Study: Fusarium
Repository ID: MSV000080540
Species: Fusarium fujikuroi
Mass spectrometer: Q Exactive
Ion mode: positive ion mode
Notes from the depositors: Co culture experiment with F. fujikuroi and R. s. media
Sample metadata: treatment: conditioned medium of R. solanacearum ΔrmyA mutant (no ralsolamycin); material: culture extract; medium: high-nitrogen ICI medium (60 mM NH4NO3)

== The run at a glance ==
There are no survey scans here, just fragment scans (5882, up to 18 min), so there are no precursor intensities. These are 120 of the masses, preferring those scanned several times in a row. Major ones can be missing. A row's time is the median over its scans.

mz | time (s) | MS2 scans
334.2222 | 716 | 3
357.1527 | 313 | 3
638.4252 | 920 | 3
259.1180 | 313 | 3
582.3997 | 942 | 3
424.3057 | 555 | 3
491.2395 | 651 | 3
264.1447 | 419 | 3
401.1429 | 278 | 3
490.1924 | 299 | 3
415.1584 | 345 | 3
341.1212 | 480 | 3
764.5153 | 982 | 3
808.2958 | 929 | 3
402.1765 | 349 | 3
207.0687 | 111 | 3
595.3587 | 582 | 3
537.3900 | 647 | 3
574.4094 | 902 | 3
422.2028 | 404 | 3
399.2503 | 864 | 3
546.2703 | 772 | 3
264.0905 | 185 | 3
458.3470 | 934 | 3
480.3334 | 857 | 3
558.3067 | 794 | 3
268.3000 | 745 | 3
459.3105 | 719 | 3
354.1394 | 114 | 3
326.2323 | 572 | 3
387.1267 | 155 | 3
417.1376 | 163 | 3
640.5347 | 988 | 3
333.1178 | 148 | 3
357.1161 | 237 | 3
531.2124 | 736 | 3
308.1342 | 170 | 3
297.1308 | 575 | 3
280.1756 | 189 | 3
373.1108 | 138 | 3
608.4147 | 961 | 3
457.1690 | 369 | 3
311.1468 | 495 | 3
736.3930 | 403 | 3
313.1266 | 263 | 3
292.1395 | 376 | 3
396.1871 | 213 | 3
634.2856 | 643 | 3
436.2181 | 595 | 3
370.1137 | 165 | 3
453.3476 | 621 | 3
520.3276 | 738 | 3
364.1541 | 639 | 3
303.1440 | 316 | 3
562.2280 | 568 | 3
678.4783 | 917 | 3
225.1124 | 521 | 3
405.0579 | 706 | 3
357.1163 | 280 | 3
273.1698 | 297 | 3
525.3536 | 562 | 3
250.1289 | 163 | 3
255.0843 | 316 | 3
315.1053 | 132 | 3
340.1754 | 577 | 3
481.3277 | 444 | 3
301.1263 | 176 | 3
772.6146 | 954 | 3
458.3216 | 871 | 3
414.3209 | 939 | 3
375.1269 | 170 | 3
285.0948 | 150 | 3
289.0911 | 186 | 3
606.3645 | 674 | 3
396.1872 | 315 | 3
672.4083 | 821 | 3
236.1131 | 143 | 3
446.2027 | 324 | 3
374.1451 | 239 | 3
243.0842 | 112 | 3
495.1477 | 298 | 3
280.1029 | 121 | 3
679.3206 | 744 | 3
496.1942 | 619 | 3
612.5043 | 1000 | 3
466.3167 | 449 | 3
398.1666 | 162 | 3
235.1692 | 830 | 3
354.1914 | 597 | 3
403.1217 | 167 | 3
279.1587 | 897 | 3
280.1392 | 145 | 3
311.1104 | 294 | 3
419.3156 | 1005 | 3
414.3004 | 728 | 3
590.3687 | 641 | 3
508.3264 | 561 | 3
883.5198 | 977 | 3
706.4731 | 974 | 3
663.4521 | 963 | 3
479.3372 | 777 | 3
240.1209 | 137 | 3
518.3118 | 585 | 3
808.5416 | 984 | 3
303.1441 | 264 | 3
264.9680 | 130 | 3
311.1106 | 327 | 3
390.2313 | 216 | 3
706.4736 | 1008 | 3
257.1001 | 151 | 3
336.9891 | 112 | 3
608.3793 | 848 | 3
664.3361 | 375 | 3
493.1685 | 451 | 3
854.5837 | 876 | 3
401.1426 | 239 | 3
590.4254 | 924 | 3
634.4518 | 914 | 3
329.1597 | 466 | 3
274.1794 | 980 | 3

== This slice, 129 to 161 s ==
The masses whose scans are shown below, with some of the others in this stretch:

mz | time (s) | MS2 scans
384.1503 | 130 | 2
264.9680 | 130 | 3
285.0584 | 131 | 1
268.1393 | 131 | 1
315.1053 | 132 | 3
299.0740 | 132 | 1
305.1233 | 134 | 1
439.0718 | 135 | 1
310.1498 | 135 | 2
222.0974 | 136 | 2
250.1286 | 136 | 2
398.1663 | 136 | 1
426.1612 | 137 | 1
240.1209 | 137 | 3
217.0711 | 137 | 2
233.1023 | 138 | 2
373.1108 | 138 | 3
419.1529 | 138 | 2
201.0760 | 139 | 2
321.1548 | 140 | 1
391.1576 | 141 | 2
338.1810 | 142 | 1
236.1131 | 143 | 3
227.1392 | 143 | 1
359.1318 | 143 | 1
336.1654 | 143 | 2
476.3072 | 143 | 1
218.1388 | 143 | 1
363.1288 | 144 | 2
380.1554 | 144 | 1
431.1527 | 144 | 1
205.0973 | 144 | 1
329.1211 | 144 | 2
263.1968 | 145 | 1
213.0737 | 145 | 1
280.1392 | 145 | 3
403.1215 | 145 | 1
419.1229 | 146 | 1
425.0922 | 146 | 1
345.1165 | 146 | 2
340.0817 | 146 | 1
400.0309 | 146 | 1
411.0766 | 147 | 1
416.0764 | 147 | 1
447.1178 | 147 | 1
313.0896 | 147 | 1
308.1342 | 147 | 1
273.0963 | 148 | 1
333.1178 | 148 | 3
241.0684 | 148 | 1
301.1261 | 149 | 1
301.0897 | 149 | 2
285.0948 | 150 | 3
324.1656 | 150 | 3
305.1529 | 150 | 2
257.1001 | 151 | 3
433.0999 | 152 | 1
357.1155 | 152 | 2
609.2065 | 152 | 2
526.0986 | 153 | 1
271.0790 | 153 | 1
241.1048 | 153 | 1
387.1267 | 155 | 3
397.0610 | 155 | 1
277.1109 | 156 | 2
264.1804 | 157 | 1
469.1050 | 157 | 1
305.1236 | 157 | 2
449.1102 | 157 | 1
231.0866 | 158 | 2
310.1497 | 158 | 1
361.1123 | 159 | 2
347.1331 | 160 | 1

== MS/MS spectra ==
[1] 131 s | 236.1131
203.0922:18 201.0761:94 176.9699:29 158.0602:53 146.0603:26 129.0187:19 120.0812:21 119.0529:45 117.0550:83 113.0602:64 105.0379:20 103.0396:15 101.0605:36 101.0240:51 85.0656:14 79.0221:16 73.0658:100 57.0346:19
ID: Tentative composition C9H18NO6+.
Annotated peaks: m/z 201.0761 C9H13O5+ (H2O + NH3 lost); m/z 129.0187 C5H5O4+; m/z 117.0550 C5H9O3+; m/z 113.0602 C6H9O2+; m/z 103.0396 C4H7O3+; m/z 101.0605 C5H9O2+; m/z 101.0240 C4H5O3+; m/z 85.0656 C5H9O+; m/z 73.0658 C4H9O+; m/z 57.0346 C3H5O+

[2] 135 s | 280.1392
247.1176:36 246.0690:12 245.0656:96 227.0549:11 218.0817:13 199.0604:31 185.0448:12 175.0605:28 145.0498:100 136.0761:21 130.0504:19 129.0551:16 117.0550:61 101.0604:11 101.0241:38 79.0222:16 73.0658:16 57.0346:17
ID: Tentative composition C11H22NO7+. This scan alone may not settle the call.
Annotated peaks: m/z 199.0604 C9H11O5+; m/z 185.0448 C8H9O5+; m/z 175.0605 C7H11O5+; m/z 145.0498 C6H9O4+; m/z 129.0551 C6H9O3+; m/z 117.0550 C5H9O3+; m/z 101.0604 C5H9O2+; m/z 101.0241 C4H5O3+; m/z 73.0658 C4H9O+; m/z 57.0346 C3H5O+

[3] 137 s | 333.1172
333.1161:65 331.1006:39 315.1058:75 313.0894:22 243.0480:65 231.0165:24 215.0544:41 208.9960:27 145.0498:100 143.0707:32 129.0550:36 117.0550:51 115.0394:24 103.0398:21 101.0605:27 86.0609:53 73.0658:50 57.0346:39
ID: Small ions: 117.0550 C5H9O3+, 115.0394 C5H7O3+, 103.0398 C4H7O3+, 101.0605 C5H9O2+, 86.0609 C4H8NO+, 73.0658 C4H9O+, 57.0346 C3H5O+.

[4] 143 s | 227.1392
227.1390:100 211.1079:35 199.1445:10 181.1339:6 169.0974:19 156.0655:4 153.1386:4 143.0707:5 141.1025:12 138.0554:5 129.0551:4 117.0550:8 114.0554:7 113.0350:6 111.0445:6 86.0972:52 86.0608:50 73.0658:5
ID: Ion formula C11H19N2O3+; adduct and structure open. Likely class: Carboxylic acids and derivatives.
Annotated peaks: m/z 227.1390 C11H19N2O3+ (precursor); m/z 211.1079 C10H15N2O3+ (CH4 lost); m/z 199.1445 C10H19N2O2+ (CO lost); m/z 181.1339 C10H17N2O+ (CH2O2 lost); m/z 169.0974 C8H13N2O2+ (C3H6O lost); m/z 156.0655 C7H10NO3+ (C4H9N lost); m/z 153.1386 C9H17N2+ (C2H2O3 lost); m/z 141.1025 C7H13N2O+ (C4H6O2 lost); m/z 138.0554 C7H8NO2+ (C4H11NO lost); m/z 129.0551 C6H9O3+ (C5H10N2 lost); m/z 117.0550 C5H9O3+; m/z 114.0554 C5H8NO2+; m/z 113.0350 C4H5N2O2+; m/z 111.0445 C6H7O2+; m/z 86.0972 C5H12N+; m/z 86.0608 C4H8NO+; m/z 73.0658 C4H9O+

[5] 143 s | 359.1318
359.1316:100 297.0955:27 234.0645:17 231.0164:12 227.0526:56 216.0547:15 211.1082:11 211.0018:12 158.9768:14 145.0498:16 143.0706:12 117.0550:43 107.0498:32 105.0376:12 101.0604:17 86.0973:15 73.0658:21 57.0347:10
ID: Small ions: 117.0550 C5H9O3+, 86.0973 C5H12N+, 73.0658 C4H9O+, 57.0347 C3H5O+. Often a marker: 86.0973 (leucine or isoleucine immonium); isomers are possible.

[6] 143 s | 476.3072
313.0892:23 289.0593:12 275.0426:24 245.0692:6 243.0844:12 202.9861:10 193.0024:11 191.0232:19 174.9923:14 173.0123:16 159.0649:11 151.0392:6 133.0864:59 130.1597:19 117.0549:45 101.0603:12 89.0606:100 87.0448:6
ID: Likely decaethylene glycol, OCCOCCOCCOCCOCCOCCOCCOCCOCCOCCO (C20H42O11, [M+NH4]+). Likely class: Organooxygen compounds.
Chance of each structure for C20H42O11 [M+NH4]+: 83% decaethylene glycol, OCCOCCOCCOCCOCCOCCOCCOCCOCCOCCO; 17% other
Annotated peaks: m/z 159.0649 C7H11O4+; m/z 151.0392 C8H7O3+; m/z 133.0864 C6H13O3+; m/z 117.0549 C5H9O3+; m/z 101.0603 C5H9O2+; m/z 89.0606 C4H9O2+; m/z 87.0448 C4H7O2+

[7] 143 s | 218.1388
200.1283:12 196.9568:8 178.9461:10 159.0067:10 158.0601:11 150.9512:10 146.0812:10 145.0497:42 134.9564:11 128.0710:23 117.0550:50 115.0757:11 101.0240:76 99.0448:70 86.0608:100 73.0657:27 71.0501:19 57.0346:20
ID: Ion formula C10H20NO4+; adduct and structure open.
Annotated peaks: m/z 200.1283 C10H18NO3+ (H2O lost); m/z 146.0812 C6H12NO3+ (C4H8O lost); m/z 145.0497 C6H9O4+ (C4H11N lost); m/z 128.0710 C6H10NO2+ (C4H10O2 lost); m/z 117.0550 C5H9O3+; m/z 115.0757 C6H11O2+; m/z 101.0240 C4H5O3+; m/z 99.0448 C5H7O2+; m/z 86.0608 C4H8NO+; m/z 73.0657 C4H9O+; m/z 71.0501 C4H7O+; m/z 57.0346 C3H5O+

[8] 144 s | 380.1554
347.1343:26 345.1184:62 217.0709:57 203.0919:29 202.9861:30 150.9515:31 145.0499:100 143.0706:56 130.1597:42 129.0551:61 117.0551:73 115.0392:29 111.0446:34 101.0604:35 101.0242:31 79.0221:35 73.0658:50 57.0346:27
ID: Tentative composition C15H26NO10+.
Annotated peaks: m/z 345.1184 C15H21O9+ (H2O + NH3 lost); m/z 217.0709 C9H13O6+; m/z 203.0919 C9H15O5+; m/z 145.0499 C6H9O4+; m/z 129.0551 C6H9O3+; m/z 117.0551 C5H9O3+; m/z 115.0392 C5H7O3+; m/z 111.0446 C6H7O2+; m/z 101.0604 C5H9O2+; m/z 101.0242 C4H5O3+; m/z 73.0658 C4H9O+; m/z 57.0346 C3H5O+

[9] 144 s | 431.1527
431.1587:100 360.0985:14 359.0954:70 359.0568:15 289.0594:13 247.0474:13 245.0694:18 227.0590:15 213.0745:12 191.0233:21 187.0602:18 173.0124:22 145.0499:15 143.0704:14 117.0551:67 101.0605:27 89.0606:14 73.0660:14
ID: Small ions: 117.0551 C5H9O3+, 101.0605 C5H9O2+, 89.0606 C4H9O2+, 73.0660 C4H9O+. Often a marker: 89.0606 (polyethylene glycol unit); isomers are possible.

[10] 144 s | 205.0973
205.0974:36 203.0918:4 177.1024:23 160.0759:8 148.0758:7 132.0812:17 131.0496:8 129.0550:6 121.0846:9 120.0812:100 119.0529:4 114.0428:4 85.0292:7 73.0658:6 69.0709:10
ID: Ion formula C11H13N2O2+; adduct and structure open. Likely class: Carboxylic acids and derivatives.
Annotated peaks: m/z 177.1024 C10H13N2O+ (CO lost); m/z 160.0759 C10H10NO+ (CH3NO lost); m/z 148.0758 C9H10NO+ (C2H3NO lost); m/z 132.0812 C9H10N+ (C2H3NO2 lost); m/z 131.0496 C9H7O+ (C2H6N2O lost); m/z 120.0812 C8H10N+ (C3H3NO2 lost); m/z 85.0292 C4H5O2+; m/z 73.0658 C4H9O+; m/z 69.0709 C5H9+

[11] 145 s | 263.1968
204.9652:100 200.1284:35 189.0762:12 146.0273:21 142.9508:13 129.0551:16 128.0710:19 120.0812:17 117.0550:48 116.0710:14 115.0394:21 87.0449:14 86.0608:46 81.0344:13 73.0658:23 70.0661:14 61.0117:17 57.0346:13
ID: Tentative composition C12H27N2O4+. This ion alone may not settle the call.
Annotated peaks: m/z 200.1284 C10H18NO3+; m/z 129.0551 C6H9O3+; m/z 128.0710 C6H10NO2+; m/z 120.0812 C8H10N+; m/z 117.0550 C5H9O3+; m/z 116.0710 C5H10NO2+; m/z 115.0394 C5H7O3+; m/z 87.0449 C4H7O2+; m/z 86.0608 C4H8NO+; m/z 81.0344 C5H5O+; m/z 73.0658 C4H9O+; m/z 70.0661 C4H8N+; m/z 57.0346 C3H5O+

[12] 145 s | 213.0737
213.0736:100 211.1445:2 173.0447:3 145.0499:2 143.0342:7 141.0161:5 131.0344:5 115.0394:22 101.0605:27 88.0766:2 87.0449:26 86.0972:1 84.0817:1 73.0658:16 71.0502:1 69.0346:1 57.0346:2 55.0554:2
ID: Small ions: 115.0394 C5H7O3+, 101.0605 C5H9O2+, 87.0449 C4H7O2+, 73.0658 C4H9O+, 71.0502 C4H7O+, 69.0346 C4H5O+, 57.0346 C3H5O+, 55.0554 C4H7+. Ranked ion formulas (unconfirmed): C8H14NaO5+ 0.12.

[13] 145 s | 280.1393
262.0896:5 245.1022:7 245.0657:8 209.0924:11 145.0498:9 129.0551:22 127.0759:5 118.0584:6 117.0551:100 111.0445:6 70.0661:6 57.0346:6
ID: C11H22NO7+; most likely C11H18O7 as [M+NH4]+. No structure assigned.
Annotated peaks: m/z 245.1022 C11H17O6+ (H2O + NH3 lost); m/z 145.0498 C6H9O4+; m/z 129.0551 C6H9O3+; m/z 127.0759 C7H11O2+; m/z 117.0551 C5H9O3+; m/z 111.0445 C6H7O2+; m/z 57.0346 C3H5O+

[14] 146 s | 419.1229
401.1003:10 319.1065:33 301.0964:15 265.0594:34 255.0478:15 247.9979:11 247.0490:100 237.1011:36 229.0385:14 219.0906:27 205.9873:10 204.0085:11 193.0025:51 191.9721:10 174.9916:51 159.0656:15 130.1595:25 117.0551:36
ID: Tentative composition C18H20ClN6O4+.
Annotated peaks: m/z 319.1065 C14H16ClN6O+; m/z 265.0594 C10H10ClN6O+; m/z 229.0385 C9H10ClN2O3+; m/z 174.9916 C5H4ClN2O3+; m/z 159.0656 C7H11O4+; m/z 117.0551 C5H9O3+

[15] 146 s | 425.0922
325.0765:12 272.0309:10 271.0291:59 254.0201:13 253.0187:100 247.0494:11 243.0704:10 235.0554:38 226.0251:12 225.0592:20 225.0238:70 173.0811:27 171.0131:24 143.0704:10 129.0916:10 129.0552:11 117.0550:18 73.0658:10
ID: Small ions: 117.0550 C5H9O3+, 73.0658 C4H9O+.

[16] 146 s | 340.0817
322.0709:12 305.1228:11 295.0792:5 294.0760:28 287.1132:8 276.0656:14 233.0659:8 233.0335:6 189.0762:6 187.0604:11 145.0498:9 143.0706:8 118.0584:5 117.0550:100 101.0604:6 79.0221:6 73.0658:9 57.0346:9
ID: Tentative composition C18H14NO6+.

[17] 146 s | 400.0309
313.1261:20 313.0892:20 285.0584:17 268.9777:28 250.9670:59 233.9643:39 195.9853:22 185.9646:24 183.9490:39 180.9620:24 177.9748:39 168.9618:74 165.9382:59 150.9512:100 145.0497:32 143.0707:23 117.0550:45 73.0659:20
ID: Reads as inorganic or metal-containing ion.

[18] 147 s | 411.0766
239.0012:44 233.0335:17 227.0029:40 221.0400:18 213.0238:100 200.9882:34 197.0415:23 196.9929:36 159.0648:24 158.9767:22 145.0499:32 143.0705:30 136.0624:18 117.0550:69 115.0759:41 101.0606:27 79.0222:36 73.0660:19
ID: Small ions: 117.0550 C5H9O3+, 101.0606 C5H9O2+, 73.0660 C4H9O+.

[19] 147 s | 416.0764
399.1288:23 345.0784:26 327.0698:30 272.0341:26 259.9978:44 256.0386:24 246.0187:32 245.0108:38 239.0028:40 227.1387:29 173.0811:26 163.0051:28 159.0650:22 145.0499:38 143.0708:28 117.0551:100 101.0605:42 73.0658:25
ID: Small ions: 117.0551 C5H9O3+, 101.0605 C5H9O2+, 73.0658 C4H9O+. Ranked ion formulas (unconfirmed): C15H18N3O9S+ 0.35.

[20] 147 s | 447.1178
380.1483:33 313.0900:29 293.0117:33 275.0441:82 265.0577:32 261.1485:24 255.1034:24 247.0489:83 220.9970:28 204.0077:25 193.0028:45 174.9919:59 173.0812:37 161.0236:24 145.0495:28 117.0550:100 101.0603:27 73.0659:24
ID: Small ions: 117.0550 C5H9O3+, 73.0659 C4H9O+. Ranked ion formulas (unconfirmed): C16H23N4O9S+ 0.24.

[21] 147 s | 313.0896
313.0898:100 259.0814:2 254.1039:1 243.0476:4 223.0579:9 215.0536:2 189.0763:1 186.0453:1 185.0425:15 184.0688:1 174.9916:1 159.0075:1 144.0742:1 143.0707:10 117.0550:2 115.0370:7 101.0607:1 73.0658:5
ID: Tentative composition C12H18NaO8+.
Annotated peaks: m/z 313.0898 C12H18NaO8+ (precursor); m/z 243.0476 C8H12NaO7+ (C4H6O lost); m/z 223.0579 C9H12NaO5+ (C3H6O3 lost); m/z 215.0536 C7H12NaO6+ (C5H6O2 lost); m/z 189.0763 C8H13O5+; m/z 185.0425 C6H10NaO5+; m/z 117.0550 C5H9O3+; m/z 115.0370 C3H8NaO3+; m/z 101.0607 C5H9O2+; m/z 73.0658 C4H9O+

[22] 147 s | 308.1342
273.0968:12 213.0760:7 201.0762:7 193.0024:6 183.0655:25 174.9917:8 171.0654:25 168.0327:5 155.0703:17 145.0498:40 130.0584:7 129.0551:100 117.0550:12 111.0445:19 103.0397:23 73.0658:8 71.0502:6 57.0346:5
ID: C12H22NO8+; most likely C12H18O8 as [M+NH4]+. No structure assigned.
Annotated peaks: m/z 273.0968 C12H17O7+ (H2O + NH3 lost); m/z 213.0760 C10H13O5+; m/z 201.0762 C9H13O5+; m/z 183.0655 C9H11O4+; m/z 171.0654 C8H11O4+; m/z 155.0703 C8H11O3+; m/z 145.0498 C6H9O4+; m/z 129.0551 C6H9O3+; m/z 117.0550 C5H9O3+; m/z 111.0445 C6H7O2+; m/z 103.0397 C4H7O3+; m/z 73.0658 C4H9O+; m/z 71.0502 C4H7O+; m/z 57.0346 C3H5O+

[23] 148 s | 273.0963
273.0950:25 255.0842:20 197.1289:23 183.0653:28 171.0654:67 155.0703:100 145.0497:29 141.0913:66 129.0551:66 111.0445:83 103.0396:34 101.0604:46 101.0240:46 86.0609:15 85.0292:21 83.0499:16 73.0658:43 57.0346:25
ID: Tentative composition C12H17O7+. This ion alone may not settle the call.
Annotated peaks: m/z 273.0950 C12H17O7+ (precursor); m/z 183.0653 C9H11O4+ (C3H6O3 lost); m/z 171.0654 C8H11O4+; m/z 155.0703 C8H11O3+; m/z 145.0497 C6H9O4+; m/z 141.0913 C8H13O2+; m/z 129.0551 C6H9O3+; m/z 111.0445 C6H7O2+; m/z 103.0396 C4H7O3+; m/z 101.0604 C5H9O2+; m/z 101.0240 C4H5O3+; m/z 85.0292 C4H5O2+; m/z 83.0499 C5H7O+; m/z 73.0658 C4H9O+; m/z 57.0346 C3H5O+

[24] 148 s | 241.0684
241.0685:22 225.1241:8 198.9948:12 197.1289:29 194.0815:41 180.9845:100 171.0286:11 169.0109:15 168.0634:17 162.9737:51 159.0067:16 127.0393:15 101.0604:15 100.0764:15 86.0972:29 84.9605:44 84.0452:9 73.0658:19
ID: Small ions: 101.0604 C5H9O2+, 84.0452 C4H6NO+, 73.0658 C4H9O+.

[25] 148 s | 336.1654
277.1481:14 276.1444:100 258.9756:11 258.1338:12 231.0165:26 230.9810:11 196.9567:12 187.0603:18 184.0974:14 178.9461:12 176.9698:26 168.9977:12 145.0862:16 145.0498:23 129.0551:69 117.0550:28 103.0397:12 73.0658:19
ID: Tentative composition C14H26NO8+.
Annotated peaks: m/z 276.1444 C12H22NO6+ (C2H4O2 lost); m/z 258.1338 C12H20NO5+ (C2H6O3 lost); m/z 187.0603 C8H11O5+; m/z 184.0974 C9H14NO3+; m/z 145.0862 C7H13O3+; m/z 145.0498 C6H9O4+; m/z 129.0551 C6H9O3+; m/z 117.0550 C5H9O3+; m/z 103.0397 C4H7O3+; m/z 73.0658 C4H9O+

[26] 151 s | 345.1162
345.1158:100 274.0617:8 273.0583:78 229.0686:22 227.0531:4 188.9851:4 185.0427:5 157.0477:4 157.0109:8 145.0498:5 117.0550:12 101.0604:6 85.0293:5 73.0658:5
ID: Small ions: 117.0550 C5H9O3+, 101.0604 C5H9O2+, 85.0293 C4H5O2+, 73.0658 C4H9O+. Ranked ion formulas (unconfirmed): C13H22NaO9+ 0.13.

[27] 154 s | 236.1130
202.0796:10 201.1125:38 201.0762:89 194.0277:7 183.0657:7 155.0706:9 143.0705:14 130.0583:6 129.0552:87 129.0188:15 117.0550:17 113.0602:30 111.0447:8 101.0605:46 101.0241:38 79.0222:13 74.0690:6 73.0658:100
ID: C9H18NO6+; most likely C9H14O6 as [M+NH4]+. No structure assigned.
Annotated peaks: m/z 201.0762 C9H13O5+ (H2O + NH3 lost); m/z 183.0657 C9H11O4+ (2 H2O + NH3 lost); m/z 155.0706 C8H11O3+; m/z 129.0552 C6H9O3+; m/z 129.0188 C5H5O4+; m/z 117.0550 C5H9O3+; m/z 113.0602 C6H9O2+; m/z 111.0447 C6H7O2+; m/z 101.0605 C5H9O2+; m/z 101.0241 C4H5O3+; m/z 73.0658 C4H9O+

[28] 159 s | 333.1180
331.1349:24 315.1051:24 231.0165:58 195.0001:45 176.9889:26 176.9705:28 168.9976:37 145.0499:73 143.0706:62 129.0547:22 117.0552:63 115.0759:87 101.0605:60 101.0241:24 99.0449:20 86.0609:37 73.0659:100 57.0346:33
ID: Small ions: 117.0552 C5H9O3+, 101.0605 C5H9O2+, 101.0241 C4H5O3+, 99.0449 C5H7O2+, 86.0609 C4H8NO+, 73.0659 C4H9O+, 57.0346 C3H5O+.

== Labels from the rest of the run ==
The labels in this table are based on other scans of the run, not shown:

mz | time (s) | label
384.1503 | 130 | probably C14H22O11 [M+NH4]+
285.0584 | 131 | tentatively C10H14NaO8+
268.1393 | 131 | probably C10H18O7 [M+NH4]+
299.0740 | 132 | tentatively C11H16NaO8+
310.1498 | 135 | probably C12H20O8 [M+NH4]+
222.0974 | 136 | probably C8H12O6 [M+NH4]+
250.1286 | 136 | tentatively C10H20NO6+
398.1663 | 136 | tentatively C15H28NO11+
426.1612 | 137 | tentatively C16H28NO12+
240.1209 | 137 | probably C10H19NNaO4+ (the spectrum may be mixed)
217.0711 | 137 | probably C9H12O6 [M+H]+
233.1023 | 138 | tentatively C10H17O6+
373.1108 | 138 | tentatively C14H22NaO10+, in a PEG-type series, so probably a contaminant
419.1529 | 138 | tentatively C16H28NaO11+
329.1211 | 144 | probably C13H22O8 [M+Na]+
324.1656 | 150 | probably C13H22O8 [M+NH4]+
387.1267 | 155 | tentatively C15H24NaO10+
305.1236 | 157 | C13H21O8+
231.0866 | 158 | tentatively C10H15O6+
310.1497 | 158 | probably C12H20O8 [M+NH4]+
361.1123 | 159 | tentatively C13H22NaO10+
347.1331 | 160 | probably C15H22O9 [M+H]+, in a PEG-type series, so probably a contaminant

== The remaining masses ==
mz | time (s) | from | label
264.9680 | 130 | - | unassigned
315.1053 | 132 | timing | probably [M+Na]+ of the molecule that gives 310.1498 (C12H20O8)
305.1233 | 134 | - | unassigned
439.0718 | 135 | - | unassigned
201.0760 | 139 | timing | probably [M+H-H2O]+ of the molecule that gives 236.1131 (C9H14O6)
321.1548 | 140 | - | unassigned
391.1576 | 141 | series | likely an ethoxylated polymer, one of a series with steps of C2H4O
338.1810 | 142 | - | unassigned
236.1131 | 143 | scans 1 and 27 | probably C9H14O6 [M+NH4]+
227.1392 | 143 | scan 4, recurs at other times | C11H19N2O3+ (perhaps background, or a peak's tail)
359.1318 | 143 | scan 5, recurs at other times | unassigned (perhaps background, or a peak's tail)
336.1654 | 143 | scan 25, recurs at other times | tentatively C14H26NO8+ (perhaps background, or a peak's tail)
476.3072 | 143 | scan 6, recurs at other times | likely decaethylene glycol, C20H42O11 [M+NH4]+, usually a lab contaminant (perhaps background, or a peak's tail)
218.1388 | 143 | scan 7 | C10H20NO4+
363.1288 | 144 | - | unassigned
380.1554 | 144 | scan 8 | tentatively C15H26NO10+
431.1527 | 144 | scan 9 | unassigned
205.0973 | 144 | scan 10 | C11H13N2O2+
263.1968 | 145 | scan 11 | tentatively C12H27N2O4+
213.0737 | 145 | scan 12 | unassigned
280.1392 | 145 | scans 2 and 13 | probably C11H18O7 [M+NH4]+
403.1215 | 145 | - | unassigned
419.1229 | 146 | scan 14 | tentatively C18H20ClN6O4+
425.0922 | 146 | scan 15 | unassigned
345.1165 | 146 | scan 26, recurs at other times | unassigned (perhaps background, or a peak's tail)
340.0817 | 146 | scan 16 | tentatively C18H14NO6+
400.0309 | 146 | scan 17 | probably an inorganic or metal-containing ion
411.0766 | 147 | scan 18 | unassigned
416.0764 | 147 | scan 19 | unassigned
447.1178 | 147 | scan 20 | unassigned
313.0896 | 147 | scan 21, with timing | probably [M+Na]+ of the molecule that gives 308.1342 (C12H18O8)
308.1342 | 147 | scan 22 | probably C12H18O8 [M+NH4]+
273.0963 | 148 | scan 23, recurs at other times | tentatively C12H17O7+ (perhaps background, or a peak's tail)
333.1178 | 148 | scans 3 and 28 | unassigned
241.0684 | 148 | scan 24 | unassigned
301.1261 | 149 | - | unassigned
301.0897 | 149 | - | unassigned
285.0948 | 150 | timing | probably [M+Na]+ of the molecule that gives 280.1392 (C11H18O7)
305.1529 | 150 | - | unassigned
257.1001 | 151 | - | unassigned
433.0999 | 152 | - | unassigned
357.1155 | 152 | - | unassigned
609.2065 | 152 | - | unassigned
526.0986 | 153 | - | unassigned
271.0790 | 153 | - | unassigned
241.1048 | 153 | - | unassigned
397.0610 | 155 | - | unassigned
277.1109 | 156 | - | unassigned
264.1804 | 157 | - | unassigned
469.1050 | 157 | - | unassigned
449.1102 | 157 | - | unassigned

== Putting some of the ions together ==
- At 135 s, 2 masses probably come from one molecule, C12H20O8: 310.1498 [M+NH4]+ and 315.1053 [M+Na]+.
- At 143 s, 2 masses probably come from one molecule, C9H14O6: 236.1131 [M+NH4]+ and 201.0760 [M+H-H2O]+.
- At 145 s, 2 masses probably come from one molecule, C11H18O7: 280.1392 [M+NH4]+ and 285.0948 [M+Na]+.
- At 147 s, 2 masses probably come from one molecule, C12H18O8: 308.1342 [M+NH4]+ and 313.0896 [M+Na]+.